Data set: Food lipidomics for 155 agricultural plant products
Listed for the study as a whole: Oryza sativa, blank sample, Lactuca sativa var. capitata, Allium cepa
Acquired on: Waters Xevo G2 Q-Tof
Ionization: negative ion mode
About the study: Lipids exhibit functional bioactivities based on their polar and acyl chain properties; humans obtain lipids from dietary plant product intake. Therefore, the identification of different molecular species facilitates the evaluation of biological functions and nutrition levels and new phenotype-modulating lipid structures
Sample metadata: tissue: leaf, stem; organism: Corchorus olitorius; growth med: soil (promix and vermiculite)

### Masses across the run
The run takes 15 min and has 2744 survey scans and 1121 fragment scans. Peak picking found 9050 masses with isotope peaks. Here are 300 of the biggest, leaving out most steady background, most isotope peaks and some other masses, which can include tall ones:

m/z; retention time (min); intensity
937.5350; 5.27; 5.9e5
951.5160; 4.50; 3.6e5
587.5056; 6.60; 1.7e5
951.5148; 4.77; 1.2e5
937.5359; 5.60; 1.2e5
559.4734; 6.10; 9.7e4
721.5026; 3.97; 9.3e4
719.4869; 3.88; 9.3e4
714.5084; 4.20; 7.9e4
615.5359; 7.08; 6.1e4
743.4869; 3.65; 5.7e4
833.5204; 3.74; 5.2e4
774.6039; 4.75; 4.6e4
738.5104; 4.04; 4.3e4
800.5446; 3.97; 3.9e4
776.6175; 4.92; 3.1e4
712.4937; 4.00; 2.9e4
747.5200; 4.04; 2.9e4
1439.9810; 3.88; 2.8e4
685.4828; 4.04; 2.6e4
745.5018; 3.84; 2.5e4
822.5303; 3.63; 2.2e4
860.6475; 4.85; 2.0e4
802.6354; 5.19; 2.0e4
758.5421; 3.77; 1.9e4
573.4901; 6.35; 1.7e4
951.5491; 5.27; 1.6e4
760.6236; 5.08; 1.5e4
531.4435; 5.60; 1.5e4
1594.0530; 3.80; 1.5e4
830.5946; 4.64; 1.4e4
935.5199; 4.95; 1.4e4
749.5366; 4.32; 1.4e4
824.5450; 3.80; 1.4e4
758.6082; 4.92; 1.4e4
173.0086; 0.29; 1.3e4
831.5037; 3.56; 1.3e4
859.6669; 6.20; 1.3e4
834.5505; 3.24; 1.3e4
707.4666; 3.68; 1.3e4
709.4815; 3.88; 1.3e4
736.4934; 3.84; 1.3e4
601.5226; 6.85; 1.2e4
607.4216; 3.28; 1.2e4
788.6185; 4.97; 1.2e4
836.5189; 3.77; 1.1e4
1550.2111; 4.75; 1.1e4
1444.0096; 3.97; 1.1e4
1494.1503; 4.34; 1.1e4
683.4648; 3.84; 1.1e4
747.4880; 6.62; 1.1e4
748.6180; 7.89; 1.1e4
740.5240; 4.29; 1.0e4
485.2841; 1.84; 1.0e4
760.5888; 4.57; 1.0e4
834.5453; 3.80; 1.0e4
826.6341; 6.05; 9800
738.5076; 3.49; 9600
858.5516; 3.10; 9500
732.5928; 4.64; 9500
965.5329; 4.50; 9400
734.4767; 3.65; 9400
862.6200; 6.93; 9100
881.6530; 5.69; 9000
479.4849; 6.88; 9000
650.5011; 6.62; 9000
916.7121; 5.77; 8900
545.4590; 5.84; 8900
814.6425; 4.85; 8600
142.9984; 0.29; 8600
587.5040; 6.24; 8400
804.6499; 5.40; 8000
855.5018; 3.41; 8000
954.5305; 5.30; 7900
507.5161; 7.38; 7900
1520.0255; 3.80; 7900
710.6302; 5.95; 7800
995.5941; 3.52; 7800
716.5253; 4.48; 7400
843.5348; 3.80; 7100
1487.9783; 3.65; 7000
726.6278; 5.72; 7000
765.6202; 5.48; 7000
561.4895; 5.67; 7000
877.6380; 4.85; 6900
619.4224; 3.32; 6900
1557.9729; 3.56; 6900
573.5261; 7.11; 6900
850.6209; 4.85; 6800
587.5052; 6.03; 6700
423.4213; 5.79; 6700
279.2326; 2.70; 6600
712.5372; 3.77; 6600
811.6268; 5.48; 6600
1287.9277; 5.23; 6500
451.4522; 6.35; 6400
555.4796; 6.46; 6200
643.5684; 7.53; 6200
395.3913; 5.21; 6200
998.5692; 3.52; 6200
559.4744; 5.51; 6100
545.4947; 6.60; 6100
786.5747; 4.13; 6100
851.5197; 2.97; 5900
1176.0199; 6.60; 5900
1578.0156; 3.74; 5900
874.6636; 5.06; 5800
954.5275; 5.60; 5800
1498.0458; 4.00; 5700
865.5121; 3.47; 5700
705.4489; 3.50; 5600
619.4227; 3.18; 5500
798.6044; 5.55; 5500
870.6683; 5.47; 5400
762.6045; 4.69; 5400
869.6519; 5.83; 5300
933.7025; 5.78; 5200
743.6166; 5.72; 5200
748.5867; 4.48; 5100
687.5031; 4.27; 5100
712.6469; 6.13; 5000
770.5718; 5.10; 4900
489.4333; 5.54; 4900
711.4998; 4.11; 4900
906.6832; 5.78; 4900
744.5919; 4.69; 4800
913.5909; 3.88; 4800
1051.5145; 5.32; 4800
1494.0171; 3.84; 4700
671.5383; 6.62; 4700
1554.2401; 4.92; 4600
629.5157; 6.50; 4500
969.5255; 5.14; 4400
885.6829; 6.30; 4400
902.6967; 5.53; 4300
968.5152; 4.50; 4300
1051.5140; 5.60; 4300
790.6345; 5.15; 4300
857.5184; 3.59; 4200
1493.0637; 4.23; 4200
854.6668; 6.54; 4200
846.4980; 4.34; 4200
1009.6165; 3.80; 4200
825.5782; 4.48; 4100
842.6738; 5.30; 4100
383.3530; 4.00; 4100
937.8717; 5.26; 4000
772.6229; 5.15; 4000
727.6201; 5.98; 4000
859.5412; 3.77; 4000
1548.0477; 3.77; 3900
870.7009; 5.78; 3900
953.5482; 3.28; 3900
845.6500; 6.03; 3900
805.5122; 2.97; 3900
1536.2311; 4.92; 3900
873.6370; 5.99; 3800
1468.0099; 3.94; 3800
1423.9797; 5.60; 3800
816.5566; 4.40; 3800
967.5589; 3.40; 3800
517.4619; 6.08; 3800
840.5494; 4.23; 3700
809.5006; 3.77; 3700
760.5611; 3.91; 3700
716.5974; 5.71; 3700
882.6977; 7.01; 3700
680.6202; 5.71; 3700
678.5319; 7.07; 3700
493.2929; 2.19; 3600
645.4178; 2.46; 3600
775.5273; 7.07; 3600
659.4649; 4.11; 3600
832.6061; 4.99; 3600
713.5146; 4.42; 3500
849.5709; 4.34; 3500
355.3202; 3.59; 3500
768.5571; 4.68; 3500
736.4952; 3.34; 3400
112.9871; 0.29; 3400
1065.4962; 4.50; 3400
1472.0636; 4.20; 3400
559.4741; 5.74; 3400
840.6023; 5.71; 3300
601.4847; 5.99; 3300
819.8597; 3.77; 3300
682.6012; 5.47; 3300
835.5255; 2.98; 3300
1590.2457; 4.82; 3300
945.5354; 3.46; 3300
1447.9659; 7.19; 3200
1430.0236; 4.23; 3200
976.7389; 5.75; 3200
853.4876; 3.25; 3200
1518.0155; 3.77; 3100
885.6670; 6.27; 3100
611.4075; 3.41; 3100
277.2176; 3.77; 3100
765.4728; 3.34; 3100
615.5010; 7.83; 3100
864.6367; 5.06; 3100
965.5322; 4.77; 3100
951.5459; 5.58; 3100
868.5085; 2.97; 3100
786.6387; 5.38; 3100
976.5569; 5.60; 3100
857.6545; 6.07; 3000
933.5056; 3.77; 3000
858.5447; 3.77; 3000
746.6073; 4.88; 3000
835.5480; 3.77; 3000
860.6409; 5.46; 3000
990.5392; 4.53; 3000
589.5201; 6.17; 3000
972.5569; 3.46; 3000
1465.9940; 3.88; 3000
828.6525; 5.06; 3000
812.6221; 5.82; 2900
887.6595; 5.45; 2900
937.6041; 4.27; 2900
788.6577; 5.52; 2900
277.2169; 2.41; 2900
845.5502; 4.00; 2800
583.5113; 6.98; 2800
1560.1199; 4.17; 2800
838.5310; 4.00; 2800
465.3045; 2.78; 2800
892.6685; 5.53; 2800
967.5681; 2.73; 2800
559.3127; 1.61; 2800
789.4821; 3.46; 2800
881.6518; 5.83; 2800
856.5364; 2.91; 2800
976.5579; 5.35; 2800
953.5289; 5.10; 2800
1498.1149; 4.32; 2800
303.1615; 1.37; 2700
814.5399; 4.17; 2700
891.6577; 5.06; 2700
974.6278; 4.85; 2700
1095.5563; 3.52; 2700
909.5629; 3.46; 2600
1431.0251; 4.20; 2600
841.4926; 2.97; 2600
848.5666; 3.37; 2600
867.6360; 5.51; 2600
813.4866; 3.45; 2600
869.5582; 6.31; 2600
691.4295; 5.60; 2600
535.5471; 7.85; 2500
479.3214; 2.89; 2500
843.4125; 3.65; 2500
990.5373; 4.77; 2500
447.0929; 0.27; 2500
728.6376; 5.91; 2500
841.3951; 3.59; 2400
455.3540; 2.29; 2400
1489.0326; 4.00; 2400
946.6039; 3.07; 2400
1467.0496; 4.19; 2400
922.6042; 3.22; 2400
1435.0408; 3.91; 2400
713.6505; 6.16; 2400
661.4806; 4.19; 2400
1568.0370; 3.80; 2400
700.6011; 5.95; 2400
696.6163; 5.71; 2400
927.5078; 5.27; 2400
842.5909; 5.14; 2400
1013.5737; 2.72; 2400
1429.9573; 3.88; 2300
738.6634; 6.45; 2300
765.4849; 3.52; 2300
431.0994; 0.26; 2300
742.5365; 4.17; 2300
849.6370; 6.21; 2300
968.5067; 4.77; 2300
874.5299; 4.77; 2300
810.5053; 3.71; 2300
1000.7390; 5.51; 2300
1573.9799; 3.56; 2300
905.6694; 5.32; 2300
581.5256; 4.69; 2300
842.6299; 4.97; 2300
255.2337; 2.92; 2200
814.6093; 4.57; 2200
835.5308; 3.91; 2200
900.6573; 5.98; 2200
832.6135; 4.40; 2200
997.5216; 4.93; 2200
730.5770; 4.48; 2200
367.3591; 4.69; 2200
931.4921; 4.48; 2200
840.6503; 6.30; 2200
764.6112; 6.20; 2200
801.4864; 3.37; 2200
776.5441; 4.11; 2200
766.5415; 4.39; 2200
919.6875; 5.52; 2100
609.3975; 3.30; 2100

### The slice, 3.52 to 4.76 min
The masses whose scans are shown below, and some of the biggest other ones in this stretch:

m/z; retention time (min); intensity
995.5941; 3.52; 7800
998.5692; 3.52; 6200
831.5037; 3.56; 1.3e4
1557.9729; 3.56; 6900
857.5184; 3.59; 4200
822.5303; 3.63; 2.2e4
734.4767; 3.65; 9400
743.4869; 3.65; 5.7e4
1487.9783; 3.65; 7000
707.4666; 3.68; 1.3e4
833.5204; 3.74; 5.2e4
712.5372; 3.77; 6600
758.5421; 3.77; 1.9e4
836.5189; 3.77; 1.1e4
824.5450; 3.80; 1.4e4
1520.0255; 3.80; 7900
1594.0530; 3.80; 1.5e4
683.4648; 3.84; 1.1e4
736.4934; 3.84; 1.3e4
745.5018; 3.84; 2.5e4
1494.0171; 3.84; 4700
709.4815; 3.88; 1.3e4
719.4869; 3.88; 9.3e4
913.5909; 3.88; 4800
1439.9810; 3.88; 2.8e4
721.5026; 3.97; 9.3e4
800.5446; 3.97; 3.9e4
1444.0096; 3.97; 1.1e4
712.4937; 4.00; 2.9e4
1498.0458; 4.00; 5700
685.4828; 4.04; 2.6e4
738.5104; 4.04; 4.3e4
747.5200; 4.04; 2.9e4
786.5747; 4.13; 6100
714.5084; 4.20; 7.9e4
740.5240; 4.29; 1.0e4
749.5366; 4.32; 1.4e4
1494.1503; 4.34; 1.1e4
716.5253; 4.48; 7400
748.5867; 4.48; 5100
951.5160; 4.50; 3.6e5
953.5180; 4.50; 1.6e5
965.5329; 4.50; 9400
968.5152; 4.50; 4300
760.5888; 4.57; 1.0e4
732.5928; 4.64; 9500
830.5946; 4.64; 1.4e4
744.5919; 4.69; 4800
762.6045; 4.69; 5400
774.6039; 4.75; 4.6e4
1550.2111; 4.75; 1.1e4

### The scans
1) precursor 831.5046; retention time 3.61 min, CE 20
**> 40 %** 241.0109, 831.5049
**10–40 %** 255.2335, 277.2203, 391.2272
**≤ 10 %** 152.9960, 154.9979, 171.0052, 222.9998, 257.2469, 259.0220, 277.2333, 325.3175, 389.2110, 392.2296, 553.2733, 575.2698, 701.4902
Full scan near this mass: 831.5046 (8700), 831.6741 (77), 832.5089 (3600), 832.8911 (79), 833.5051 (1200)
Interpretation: Likely formula C43H77O13P ([M-H]-, ion C43H76O13P-). (p = 0.95). Likely class: Glycerophospholipids.
Annotated peaks: 152.9960 C3H6O5P-; 171.0052 C3H8O6P-; 222.9998 C6H8O7P-; 241.0109 C6H10O8P-; 255.2335 C16H31O2-; 257.2469 C16H33O2-; 259.0220 C6H12O9P-; 553.2733 C25H46O11P-; 701.4902 C42H70O6P-; 831.5049 C43H76O13P- precursor

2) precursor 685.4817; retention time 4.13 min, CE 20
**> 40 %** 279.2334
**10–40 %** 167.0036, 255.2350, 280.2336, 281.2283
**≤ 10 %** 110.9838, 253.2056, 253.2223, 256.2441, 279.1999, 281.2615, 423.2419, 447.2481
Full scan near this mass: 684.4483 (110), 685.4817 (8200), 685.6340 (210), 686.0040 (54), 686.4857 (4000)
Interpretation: Likely formula C38H71O8P ([M-H]-, ion C38H70O8P-). (p = 0.92). Likely class: Glycerophospholipids. This scan alone may not settle the call.
Annotated peaks: 110.9838 CH4O4P-; 279.2334 C18H31O2-; 281.2283 C21H29-

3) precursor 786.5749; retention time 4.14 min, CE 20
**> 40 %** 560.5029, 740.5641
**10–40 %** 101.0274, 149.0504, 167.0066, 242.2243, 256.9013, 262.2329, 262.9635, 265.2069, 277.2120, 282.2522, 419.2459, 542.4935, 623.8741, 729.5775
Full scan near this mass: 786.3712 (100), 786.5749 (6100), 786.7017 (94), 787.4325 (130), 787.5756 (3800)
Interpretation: Ion formula probably C43H80NO11-. This scan alone may not settle the call. (p = 0.77).
Annotated peaks: 542.4935 C36H64NO2-; 560.5029 C36H66NO3-; 740.5641 C42H78NO9-

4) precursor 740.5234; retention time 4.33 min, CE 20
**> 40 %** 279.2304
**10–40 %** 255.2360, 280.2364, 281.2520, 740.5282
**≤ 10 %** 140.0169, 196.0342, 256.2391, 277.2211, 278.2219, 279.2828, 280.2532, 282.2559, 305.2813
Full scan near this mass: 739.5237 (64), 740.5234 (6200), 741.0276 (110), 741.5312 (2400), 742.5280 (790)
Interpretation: Likely formula C41H76NO8P ([M-H]-, ion C41H75NO8P-). (p = 0.93). Likely class: Glycerophospholipids. This scan alone may not settle the call.
Annotated peaks: 279.2304 C18H31O2-; 740.5282 C41H75NO8P- precursor

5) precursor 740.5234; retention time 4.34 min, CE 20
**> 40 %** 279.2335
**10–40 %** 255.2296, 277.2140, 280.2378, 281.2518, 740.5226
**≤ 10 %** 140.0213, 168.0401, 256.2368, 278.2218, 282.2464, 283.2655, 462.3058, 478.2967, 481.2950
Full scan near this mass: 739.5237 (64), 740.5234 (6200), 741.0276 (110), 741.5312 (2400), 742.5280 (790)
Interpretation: Likely formula C41H76NO8P ([M-H]-, ion C41H75NO8P-). (p = 0.93). Likely class: Glycerophospholipids. This scan alone may not settle the call.
Annotated peaks: 279.2335 C18H31O2-; 740.5226 C41H75NO8P- precursor

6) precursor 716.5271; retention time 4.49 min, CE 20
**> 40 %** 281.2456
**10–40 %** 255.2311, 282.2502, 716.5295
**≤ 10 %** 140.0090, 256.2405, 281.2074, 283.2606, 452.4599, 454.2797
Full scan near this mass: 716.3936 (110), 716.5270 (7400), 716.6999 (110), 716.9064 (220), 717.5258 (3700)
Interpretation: Ion formula C39H75NO8P-; adduct and structure open. This scan alone may not settle the call. Much of the strong signal is not assigned to this ion.

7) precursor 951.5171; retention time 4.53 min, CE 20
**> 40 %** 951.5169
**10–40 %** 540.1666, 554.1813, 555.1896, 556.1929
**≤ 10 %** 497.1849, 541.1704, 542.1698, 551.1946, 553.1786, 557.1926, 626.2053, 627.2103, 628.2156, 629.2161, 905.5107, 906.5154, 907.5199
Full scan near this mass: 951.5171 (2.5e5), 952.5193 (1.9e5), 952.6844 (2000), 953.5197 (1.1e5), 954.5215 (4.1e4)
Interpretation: Neutral losses: CO2 to 907.5199, CH2O2 to 905.5107. No confident formula. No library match.

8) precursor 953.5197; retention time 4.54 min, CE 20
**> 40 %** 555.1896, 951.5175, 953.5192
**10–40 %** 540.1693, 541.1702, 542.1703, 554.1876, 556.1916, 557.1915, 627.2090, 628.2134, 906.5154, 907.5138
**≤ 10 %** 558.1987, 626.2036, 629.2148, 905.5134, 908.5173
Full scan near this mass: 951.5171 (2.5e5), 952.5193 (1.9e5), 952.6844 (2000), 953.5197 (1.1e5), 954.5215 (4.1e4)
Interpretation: Neutral losses: CH2O2 to 907.5138, CH4S to 905.5134. No confident formula. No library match.

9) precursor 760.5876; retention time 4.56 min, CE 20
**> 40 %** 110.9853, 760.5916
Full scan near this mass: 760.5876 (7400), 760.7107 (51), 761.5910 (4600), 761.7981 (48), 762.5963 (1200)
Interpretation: Ion formula probably C42H83NO8P-. (p = 0.64).
Annotated peaks: 110.9853 CH4O4P-; 760.5916 C42H83NO8P- precursor

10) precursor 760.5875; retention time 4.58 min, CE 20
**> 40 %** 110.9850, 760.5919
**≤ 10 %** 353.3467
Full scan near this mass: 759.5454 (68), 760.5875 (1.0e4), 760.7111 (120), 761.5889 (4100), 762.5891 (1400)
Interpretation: Ion formula probably C42H83NO8P-. (p = 0.87).
Annotated peaks: 110.9850 CH4O4P-; 760.5919 C42H83NO8P- precursor

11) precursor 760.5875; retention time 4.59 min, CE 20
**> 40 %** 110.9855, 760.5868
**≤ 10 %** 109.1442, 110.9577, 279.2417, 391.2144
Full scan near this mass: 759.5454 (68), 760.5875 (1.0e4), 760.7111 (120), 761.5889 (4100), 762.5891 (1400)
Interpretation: Ion formula probably C42H83NO8P-. (p = 0.68).
Annotated peaks: 110.9855 CH4O4P-; 760.5868 C42H83NO8P- precursor

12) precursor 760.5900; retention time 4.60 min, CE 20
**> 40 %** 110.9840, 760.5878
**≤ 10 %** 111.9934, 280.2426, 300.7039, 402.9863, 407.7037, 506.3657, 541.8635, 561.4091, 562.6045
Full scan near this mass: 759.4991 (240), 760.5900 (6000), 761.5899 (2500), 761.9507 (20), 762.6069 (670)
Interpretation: Ion formula probably C42H83NO8P-. This scan alone may not settle the call. (p = 0.85).
Annotated peaks: 110.9840 CH4O4P-; 760.5878 C42H83NO8P- precursor

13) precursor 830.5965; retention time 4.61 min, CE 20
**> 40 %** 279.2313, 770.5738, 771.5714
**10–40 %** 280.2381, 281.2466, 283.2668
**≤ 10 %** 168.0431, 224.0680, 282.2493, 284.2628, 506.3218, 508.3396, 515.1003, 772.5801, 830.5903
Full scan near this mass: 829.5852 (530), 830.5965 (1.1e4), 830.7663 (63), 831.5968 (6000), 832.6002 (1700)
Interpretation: Level 3: PC 36:2 | C44H84NO8P | [M+HCOO]-.
Annotated peaks: 224.0680 C7H15NO5P-; 279.2313 C18H31O2-; 281.2466 C18H33O2-; 508.3396 C25H51NO7P-; 830.5903 C45H85NO10P- precursor

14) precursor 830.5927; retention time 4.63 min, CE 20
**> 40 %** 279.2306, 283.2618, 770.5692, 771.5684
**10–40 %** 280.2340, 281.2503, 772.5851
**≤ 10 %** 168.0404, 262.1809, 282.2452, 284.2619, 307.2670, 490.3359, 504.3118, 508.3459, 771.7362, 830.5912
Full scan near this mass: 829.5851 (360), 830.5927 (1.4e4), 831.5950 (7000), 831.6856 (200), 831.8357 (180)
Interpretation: Level 3: PC 36:2 | C44H84NO8P | [M+HCOO]-.
Annotated peaks: 279.2306 C18H31O2-; 281.2503 C18H33O2-; 283.2618 C18H35O2-; 504.3118 C25H47NO7P-; 770.5692 C43H81NO8P-; 772.5851 C43H83NO8P-; 830.5912 C45H85NO10P- precursor

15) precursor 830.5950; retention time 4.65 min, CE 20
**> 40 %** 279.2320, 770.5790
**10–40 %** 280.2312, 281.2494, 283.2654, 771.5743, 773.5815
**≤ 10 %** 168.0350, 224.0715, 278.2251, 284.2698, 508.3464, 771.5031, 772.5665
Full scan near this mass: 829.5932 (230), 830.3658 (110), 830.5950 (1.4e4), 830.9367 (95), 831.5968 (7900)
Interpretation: Likely formula C44H84NO8P ([M+HCOO]-, ion C45H85NO10P-). (p = 0.99). Likely class: Glycerophospholipids.
Annotated peaks: 279.2320 C18H31O2-; 281.2494 C18H33O2-; 283.2654 C18H35O2-

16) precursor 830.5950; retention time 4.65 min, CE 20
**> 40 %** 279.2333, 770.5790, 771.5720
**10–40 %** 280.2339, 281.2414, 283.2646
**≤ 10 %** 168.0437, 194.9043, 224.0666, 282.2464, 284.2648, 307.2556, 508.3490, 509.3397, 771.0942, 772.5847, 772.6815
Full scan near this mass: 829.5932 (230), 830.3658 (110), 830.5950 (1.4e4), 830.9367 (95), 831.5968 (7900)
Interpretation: Likely formula C44H84NO8P ([M+HCOO]-, ion C45H85NO10P-). (p = 0.99). Likely class: Glycerophospholipids.
Annotated peaks: 168.0437 C4H11NO4P-; 279.2333 C18H31O2-; 283.2646 C18H35O2-; 772.5847 C43H83NO8P-

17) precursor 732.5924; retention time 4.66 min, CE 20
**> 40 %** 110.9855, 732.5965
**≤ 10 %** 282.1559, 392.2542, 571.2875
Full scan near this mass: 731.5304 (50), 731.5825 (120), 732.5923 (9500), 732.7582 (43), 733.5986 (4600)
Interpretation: Formula candidates: C41H83NO7P- 0.88. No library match.

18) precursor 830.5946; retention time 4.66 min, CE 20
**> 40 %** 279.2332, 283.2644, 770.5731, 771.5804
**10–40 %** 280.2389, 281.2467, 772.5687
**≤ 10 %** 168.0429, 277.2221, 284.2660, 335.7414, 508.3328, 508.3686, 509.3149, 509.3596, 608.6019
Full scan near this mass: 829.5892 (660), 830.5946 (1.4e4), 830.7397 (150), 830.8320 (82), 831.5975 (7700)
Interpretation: PC 36:2, C44H84NO8P, [M+HCOO]-; phosphatidylcholine by its class-specific fragments. Sum composition; the individual chains are not resolved.
Annotated peaks: 279.2332 C18H31O2-; 281.2467 C18H33O2-; 283.2644 C18H35O2-; 770.5731 C43H81NO8P-

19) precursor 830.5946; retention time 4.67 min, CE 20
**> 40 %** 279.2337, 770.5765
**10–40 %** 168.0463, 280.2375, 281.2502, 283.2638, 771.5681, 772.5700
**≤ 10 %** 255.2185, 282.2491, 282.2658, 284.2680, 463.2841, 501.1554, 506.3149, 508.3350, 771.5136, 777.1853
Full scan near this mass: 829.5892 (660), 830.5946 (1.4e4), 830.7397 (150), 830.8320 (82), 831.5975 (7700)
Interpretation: Fragments are those of a phosphatidylcholine. Mass fits PC 36:2, C44H84NO8P, as [M+HCOO]-. Only the total of carbons and double bonds is known.
Annotated peaks: 168.0463 C11H6NO-; 279.2337 C18H31O2-; 281.2502 C18H33O2-; 283.2638 C18H35O2-; 771.5136 C42H76O10P-

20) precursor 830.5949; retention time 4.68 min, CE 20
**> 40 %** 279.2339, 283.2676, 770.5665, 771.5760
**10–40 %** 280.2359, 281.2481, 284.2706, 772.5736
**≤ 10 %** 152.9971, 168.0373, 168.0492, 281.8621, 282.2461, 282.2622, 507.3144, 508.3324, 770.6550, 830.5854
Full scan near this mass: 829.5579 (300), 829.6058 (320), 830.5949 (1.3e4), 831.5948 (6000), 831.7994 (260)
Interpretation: Likely formula C44H84NO8P ([M+HCOO]-, ion C45H85NO10P-). (p = 0.87).
Annotated peaks: 279.2339 C18H31O2-; 281.2481 C18H33O2-; 770.5665 C43H81NO8P-; 830.5854 C45H85NO10P- precursor

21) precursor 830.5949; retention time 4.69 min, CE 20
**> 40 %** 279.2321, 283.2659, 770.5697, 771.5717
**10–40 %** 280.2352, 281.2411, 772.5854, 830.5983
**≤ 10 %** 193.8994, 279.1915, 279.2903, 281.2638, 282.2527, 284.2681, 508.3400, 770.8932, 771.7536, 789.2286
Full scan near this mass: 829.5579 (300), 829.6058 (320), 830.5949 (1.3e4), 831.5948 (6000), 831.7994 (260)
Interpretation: The fragments point to phosphatidylcholine: PC 18:0_18:2, C44H84NO8P, [M+HCOO]-.
Annotated peaks: 279.2321 C18H31O2-; 283.2659 C18H35O2-; 508.3400 C25H51NO7P-; 770.5697 C43H81NO8P-; 772.5854 C43H83NO8P-; 830.5983 C45H85NO10P- precursor

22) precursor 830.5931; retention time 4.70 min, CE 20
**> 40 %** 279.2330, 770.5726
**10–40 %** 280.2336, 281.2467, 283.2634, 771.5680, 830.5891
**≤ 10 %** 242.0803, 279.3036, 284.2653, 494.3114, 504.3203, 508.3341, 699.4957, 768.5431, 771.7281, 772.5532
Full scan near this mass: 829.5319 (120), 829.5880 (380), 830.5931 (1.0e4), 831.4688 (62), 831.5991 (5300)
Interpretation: Fragments are those of a phosphatidylcholine. Mass fits PC 36:2, C44H84NO8P, as [M+HCOO]-. Only the total of carbons and double bonds is known.
Annotated peaks: 279.2330 C18H31O2-; 281.2467 C18H33O2-; 283.2634 C18H35O2-; 770.5726 C43H81NO8P-; 772.5532 C42H79NO9P-; 830.5891 C45H85NO10P- precursor

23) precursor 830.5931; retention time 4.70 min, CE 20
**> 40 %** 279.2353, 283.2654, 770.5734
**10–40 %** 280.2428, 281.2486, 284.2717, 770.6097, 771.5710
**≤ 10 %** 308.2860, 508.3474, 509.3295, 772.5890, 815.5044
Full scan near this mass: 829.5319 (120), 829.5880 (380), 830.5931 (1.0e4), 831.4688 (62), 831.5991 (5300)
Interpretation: PC 36:2, C44H84NO8P, [M+HCOO]-; phosphatidylcholine by its class-specific fragments. Only the total of carbons and double bonds is known.
Annotated peaks: 281.2486 C18H33O2-; 283.2654 C18H35O2-; 770.5734 C43H81NO8P-

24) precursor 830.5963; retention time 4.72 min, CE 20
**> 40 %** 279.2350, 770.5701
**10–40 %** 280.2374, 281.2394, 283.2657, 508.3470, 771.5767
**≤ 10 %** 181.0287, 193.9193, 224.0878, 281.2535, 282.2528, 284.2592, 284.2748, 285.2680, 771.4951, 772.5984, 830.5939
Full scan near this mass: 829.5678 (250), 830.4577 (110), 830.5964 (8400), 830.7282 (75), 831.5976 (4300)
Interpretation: Fragments are those of a phosphatidylcholine. Mass fits PC 18:0_18:2, C44H84NO8P, as [M+HCOO]-. Chain lengths come from the fragments; sn-positions and double-bond positions are open.
Annotated peaks: 283.2657 C18H35O2-; 284.2592 C17H34NO2-; 770.5701 C43H81NO8P-; 830.5939 C45H85NO10P- precursor

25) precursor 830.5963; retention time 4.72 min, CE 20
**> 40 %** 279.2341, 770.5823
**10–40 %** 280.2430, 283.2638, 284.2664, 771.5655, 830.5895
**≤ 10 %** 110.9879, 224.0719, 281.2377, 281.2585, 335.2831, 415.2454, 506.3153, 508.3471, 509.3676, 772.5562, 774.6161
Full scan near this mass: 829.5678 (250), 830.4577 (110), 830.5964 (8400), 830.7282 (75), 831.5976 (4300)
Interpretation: Tentatively the lipid PC 36:2 (C44H84NO8P, [M+HCOO]-). This scan alone may not settle the call. (p = 0.52).
Annotated peaks: 279.2341 C18H31O2-; 283.2638 C18H35O2-; 830.5895 C45H85NO10P- precursor

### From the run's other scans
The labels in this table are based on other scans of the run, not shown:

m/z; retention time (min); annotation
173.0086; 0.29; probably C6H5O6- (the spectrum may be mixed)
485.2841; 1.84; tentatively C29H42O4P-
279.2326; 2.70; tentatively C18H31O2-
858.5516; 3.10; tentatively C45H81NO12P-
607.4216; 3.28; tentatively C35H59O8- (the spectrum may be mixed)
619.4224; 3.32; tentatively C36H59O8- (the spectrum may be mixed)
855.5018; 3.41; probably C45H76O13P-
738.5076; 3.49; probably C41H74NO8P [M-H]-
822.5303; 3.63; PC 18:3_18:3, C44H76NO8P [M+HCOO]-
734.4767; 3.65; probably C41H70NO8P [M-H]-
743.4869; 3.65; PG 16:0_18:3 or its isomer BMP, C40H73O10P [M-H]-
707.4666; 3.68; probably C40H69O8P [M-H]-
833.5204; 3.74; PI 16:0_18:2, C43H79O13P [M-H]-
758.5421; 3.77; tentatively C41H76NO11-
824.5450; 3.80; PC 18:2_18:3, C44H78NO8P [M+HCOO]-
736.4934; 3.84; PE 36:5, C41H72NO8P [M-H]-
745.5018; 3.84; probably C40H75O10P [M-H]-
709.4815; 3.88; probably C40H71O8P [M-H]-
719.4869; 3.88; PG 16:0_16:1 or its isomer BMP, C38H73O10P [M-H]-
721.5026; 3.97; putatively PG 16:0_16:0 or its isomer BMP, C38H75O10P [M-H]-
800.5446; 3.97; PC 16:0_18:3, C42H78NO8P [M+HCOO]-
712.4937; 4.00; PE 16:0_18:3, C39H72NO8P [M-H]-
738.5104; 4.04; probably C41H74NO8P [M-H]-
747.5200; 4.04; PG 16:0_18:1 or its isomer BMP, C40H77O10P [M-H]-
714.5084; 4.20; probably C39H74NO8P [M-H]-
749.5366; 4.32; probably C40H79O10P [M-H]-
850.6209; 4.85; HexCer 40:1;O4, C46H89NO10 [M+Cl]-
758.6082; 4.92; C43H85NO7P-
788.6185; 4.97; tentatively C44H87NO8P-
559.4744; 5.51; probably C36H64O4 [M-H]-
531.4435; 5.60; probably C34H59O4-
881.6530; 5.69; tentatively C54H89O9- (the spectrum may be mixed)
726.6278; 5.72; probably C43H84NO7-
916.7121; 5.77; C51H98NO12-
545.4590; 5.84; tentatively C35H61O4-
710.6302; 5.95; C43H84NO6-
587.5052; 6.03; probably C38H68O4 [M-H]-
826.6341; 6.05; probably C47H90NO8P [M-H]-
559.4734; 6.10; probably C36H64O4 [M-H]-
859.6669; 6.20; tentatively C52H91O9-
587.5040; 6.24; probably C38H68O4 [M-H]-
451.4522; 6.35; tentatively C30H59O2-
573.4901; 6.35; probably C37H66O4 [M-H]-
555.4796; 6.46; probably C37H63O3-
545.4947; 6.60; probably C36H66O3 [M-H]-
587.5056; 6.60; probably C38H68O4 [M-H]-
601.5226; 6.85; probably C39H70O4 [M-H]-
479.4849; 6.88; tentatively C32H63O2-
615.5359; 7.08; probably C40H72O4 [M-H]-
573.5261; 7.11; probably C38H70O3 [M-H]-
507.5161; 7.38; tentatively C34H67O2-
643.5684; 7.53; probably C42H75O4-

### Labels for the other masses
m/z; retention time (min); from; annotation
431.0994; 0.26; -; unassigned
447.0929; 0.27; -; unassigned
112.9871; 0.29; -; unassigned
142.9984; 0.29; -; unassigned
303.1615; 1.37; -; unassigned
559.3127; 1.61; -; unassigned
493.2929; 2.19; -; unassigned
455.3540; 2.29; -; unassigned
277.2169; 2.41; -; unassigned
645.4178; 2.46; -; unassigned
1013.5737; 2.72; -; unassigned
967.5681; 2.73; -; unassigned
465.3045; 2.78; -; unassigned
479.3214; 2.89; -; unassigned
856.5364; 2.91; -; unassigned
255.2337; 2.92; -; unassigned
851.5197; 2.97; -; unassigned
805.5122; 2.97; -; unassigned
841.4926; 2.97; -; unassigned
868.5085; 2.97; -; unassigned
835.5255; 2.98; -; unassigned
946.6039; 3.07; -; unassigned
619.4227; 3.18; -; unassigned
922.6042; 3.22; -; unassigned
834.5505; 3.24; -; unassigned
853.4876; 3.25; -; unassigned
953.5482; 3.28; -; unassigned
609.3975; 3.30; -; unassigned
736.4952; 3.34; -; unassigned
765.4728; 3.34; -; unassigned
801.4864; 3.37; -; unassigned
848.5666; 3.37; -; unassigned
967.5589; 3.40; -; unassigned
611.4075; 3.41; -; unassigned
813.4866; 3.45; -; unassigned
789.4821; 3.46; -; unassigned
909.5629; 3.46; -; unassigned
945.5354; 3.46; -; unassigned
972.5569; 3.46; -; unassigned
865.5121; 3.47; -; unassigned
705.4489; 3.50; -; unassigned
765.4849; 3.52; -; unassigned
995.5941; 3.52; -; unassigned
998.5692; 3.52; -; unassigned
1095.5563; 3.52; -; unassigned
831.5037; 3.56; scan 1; probably C43H77O13P [M-H]-
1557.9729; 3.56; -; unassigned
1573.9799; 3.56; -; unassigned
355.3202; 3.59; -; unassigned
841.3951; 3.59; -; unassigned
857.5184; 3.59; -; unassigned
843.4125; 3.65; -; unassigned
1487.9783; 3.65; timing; probably [2M-H]- of the molecule that gives 743.4869 (PG 16:0_18:3 or its isomer BMP)
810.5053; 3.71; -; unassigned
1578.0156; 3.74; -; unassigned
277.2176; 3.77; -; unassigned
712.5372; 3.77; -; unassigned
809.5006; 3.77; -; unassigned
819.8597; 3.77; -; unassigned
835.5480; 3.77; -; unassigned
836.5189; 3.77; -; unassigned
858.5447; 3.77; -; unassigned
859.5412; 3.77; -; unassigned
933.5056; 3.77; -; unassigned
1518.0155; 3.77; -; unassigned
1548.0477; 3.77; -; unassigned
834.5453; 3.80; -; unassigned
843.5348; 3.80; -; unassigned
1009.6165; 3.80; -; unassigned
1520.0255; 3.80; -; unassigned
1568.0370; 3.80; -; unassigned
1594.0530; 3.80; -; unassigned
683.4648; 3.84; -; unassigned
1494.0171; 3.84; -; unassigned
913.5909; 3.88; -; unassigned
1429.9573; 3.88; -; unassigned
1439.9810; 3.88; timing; probably [2M-H]- of the molecule that gives 719.4869 (PG 16:0_16:1 or its isomer BMP)
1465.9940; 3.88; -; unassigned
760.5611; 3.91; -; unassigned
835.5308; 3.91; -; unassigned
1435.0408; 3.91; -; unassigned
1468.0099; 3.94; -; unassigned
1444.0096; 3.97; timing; probably [2M-H]- of the molecule that gives 721.5026 (putatively PG 16:0_16:0 or its isomer BMP)
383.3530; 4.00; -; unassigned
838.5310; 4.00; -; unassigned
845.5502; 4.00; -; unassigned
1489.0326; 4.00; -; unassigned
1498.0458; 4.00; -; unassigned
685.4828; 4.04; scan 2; probably C38H71O8P [M-H]-
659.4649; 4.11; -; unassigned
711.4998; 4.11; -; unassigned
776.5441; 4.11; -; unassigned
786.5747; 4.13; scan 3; tentatively C43H80NO11-
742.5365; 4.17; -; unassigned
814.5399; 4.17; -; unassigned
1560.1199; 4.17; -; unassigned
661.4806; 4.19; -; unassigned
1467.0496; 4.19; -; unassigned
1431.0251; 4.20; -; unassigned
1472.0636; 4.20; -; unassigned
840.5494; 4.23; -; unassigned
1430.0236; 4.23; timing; probably [2M-H]- of the molecule that gives 714.5084 (C39H74NO8P)
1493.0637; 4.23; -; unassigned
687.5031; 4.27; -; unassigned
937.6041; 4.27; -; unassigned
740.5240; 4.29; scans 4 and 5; probably C41H76NO8P [M-H]-
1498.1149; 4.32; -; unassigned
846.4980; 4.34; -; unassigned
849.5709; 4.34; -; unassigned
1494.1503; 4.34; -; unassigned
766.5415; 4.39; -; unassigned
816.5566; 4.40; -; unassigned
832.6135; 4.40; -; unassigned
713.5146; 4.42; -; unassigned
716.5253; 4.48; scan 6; probably C39H75NO8P- (the spectrum may be mixed)
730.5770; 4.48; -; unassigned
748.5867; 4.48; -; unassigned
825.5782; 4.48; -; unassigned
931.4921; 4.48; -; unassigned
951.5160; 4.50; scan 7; unassigned
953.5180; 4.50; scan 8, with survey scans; probably an isotope peak of 951.5160
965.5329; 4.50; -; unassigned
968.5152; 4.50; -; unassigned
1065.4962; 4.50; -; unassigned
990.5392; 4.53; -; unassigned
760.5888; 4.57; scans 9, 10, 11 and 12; tentatively C42H83NO8P-
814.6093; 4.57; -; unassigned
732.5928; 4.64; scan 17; unassigned
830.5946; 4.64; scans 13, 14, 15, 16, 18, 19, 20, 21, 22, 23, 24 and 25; PC 36:2, C44H84NO8P [M+HCOO]-
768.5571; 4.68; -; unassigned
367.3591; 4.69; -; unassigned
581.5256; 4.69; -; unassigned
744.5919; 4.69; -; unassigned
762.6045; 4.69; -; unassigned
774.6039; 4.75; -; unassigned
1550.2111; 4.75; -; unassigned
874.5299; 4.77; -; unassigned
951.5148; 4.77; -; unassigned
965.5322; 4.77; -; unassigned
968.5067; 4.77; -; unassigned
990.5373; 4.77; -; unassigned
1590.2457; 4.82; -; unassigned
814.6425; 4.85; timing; probably [M-H]- of the molecule that gives 850.6209 (HexCer 40:1;O4)
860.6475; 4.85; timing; probably [M+HCOO]- of the molecule that gives 850.6209 (HexCer 40:1;O4)
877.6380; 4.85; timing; probably [M+NO3]- of the molecule that gives 850.6209 (HexCer 40:1;O4)
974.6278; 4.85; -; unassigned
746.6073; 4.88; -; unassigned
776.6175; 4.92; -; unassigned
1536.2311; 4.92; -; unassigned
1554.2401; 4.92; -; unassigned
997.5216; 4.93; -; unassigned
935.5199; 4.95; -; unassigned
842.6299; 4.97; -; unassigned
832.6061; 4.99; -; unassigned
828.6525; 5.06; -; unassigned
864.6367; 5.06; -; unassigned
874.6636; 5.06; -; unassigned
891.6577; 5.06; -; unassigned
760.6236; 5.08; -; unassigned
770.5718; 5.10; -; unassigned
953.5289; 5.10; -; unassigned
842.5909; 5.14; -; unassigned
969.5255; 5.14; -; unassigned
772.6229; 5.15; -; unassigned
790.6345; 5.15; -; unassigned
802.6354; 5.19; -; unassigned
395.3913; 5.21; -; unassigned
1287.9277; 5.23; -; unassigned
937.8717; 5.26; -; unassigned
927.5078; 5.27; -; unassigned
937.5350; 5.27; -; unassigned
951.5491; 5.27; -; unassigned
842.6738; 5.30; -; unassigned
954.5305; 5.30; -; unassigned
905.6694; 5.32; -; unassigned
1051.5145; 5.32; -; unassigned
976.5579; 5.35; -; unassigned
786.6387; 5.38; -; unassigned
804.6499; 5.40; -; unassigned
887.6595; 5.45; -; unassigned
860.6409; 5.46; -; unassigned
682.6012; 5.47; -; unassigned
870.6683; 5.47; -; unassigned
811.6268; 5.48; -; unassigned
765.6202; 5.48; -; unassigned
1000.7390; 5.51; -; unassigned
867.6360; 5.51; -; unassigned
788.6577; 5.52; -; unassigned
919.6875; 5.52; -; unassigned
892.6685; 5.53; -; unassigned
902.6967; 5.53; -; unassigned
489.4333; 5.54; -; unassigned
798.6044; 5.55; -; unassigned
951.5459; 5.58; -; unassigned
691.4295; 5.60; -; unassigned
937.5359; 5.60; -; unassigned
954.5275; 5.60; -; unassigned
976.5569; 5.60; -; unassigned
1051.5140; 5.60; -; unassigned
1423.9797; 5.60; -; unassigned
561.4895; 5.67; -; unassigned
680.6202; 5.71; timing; probably [M-H]- of the molecule that gives 726.6278 (C42H83NO5)
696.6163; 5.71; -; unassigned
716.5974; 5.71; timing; probably [M+Cl]- of the molecule that gives 726.6278 (C42H83NO5)
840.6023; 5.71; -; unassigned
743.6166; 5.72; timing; probably [M+NO3]- of the molecule that gives 726.6278 (C42H83NO5)
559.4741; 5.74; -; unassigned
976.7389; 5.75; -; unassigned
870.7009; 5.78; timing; probably [M-H]- of the molecule that gives 916.7121 (C50H97NO10)
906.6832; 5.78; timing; probably [M+Cl]- of the molecule that gives 916.7121 (C50H97NO10)
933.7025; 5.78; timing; probably [M+NO3]- of the molecule that gives 916.7121 (C50H97NO10)
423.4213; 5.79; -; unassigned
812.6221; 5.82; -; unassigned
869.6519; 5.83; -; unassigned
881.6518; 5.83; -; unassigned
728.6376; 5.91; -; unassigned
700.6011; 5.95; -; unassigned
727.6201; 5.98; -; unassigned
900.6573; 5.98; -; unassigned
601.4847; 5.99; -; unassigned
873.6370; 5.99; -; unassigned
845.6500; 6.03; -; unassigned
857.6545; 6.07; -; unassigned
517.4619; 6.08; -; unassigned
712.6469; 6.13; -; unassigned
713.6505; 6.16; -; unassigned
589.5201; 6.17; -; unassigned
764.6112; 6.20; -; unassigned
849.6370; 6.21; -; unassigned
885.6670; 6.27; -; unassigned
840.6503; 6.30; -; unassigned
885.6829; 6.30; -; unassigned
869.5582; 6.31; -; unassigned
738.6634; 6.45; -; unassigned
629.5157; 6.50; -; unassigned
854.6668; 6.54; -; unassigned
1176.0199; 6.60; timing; probably [2M-H]- of the molecule that gives 587.5056 (C38H68O4)
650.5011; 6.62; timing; probably [M+NO3]- of the molecule that gives 587.5056 (C38H68O4)
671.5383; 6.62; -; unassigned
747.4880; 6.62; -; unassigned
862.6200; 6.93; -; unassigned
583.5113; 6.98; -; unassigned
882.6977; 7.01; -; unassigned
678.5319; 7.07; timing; probably [M+NO3]- of the molecule that gives 615.5359 (C40H72O4)
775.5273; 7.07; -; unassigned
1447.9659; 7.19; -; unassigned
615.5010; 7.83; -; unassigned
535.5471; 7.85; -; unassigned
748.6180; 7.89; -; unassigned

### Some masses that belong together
- At 3.65 min, 2 masses probably come from one molecule, PG 16:0_18:3 or its isomer BMP (C40H73O10P): 743.4869 [M-H]- and 1487.9783 [2M-H]-.
- At 3.88 min, 2 masses probably come from one molecule, PG 16:0_16:1 or its isomer BMP (C38H73O10P): 719.4869 [M-H]- and 1439.9810 [2M-H]-.
- At 3.97 min, 2 masses probably come from one molecule, putatively PG 16:0_16:0 or its isomer BMP (C38H75O10P): 721.5026 [M-H]- and 1444.0096 [2M-H]-.
- At 4.20 min, 2 masses probably come from one molecule, C39H74NO8P: 714.5084 [M-H]- and 1430.0236 [2M-H]-.
- At 4.85 min, 4 masses probably come from one molecule, HexCer 40:1;O4 (C46H89NO10): 850.6209 [M+Cl]-, 814.6425 [M-H]-, 860.6475 [M+HCOO]- and 877.6380 [M+NO3]-.
- At 5.72 min, 4 masses probably come from one molecule, C42H83NO5: 726.6278 [M+HCOO]-, 680.6202 [M-H]-, 716.5974 [M+Cl]- and 743.6166 [M+NO3]-.
- At 5.77 min, 4 masses probably come from one molecule, C50H97NO10: 916.7121 [M+HCOO]-, 870.7009 [M-H]-, 906.6832 [M+Cl]- and 933.7025 [M+NO3]-.
- At 6.60 min, 3 masses probably come from one molecule, C38H68O4: 587.5056 [M-H]-, 650.5011 [M+NO3]- and 1176.0199 [2M-H]-.
- At 7.08 min, 2 masses probably come from one molecule, C40H72O4: 615.5359 [M-H]- and 678.5319 [M+NO3]-.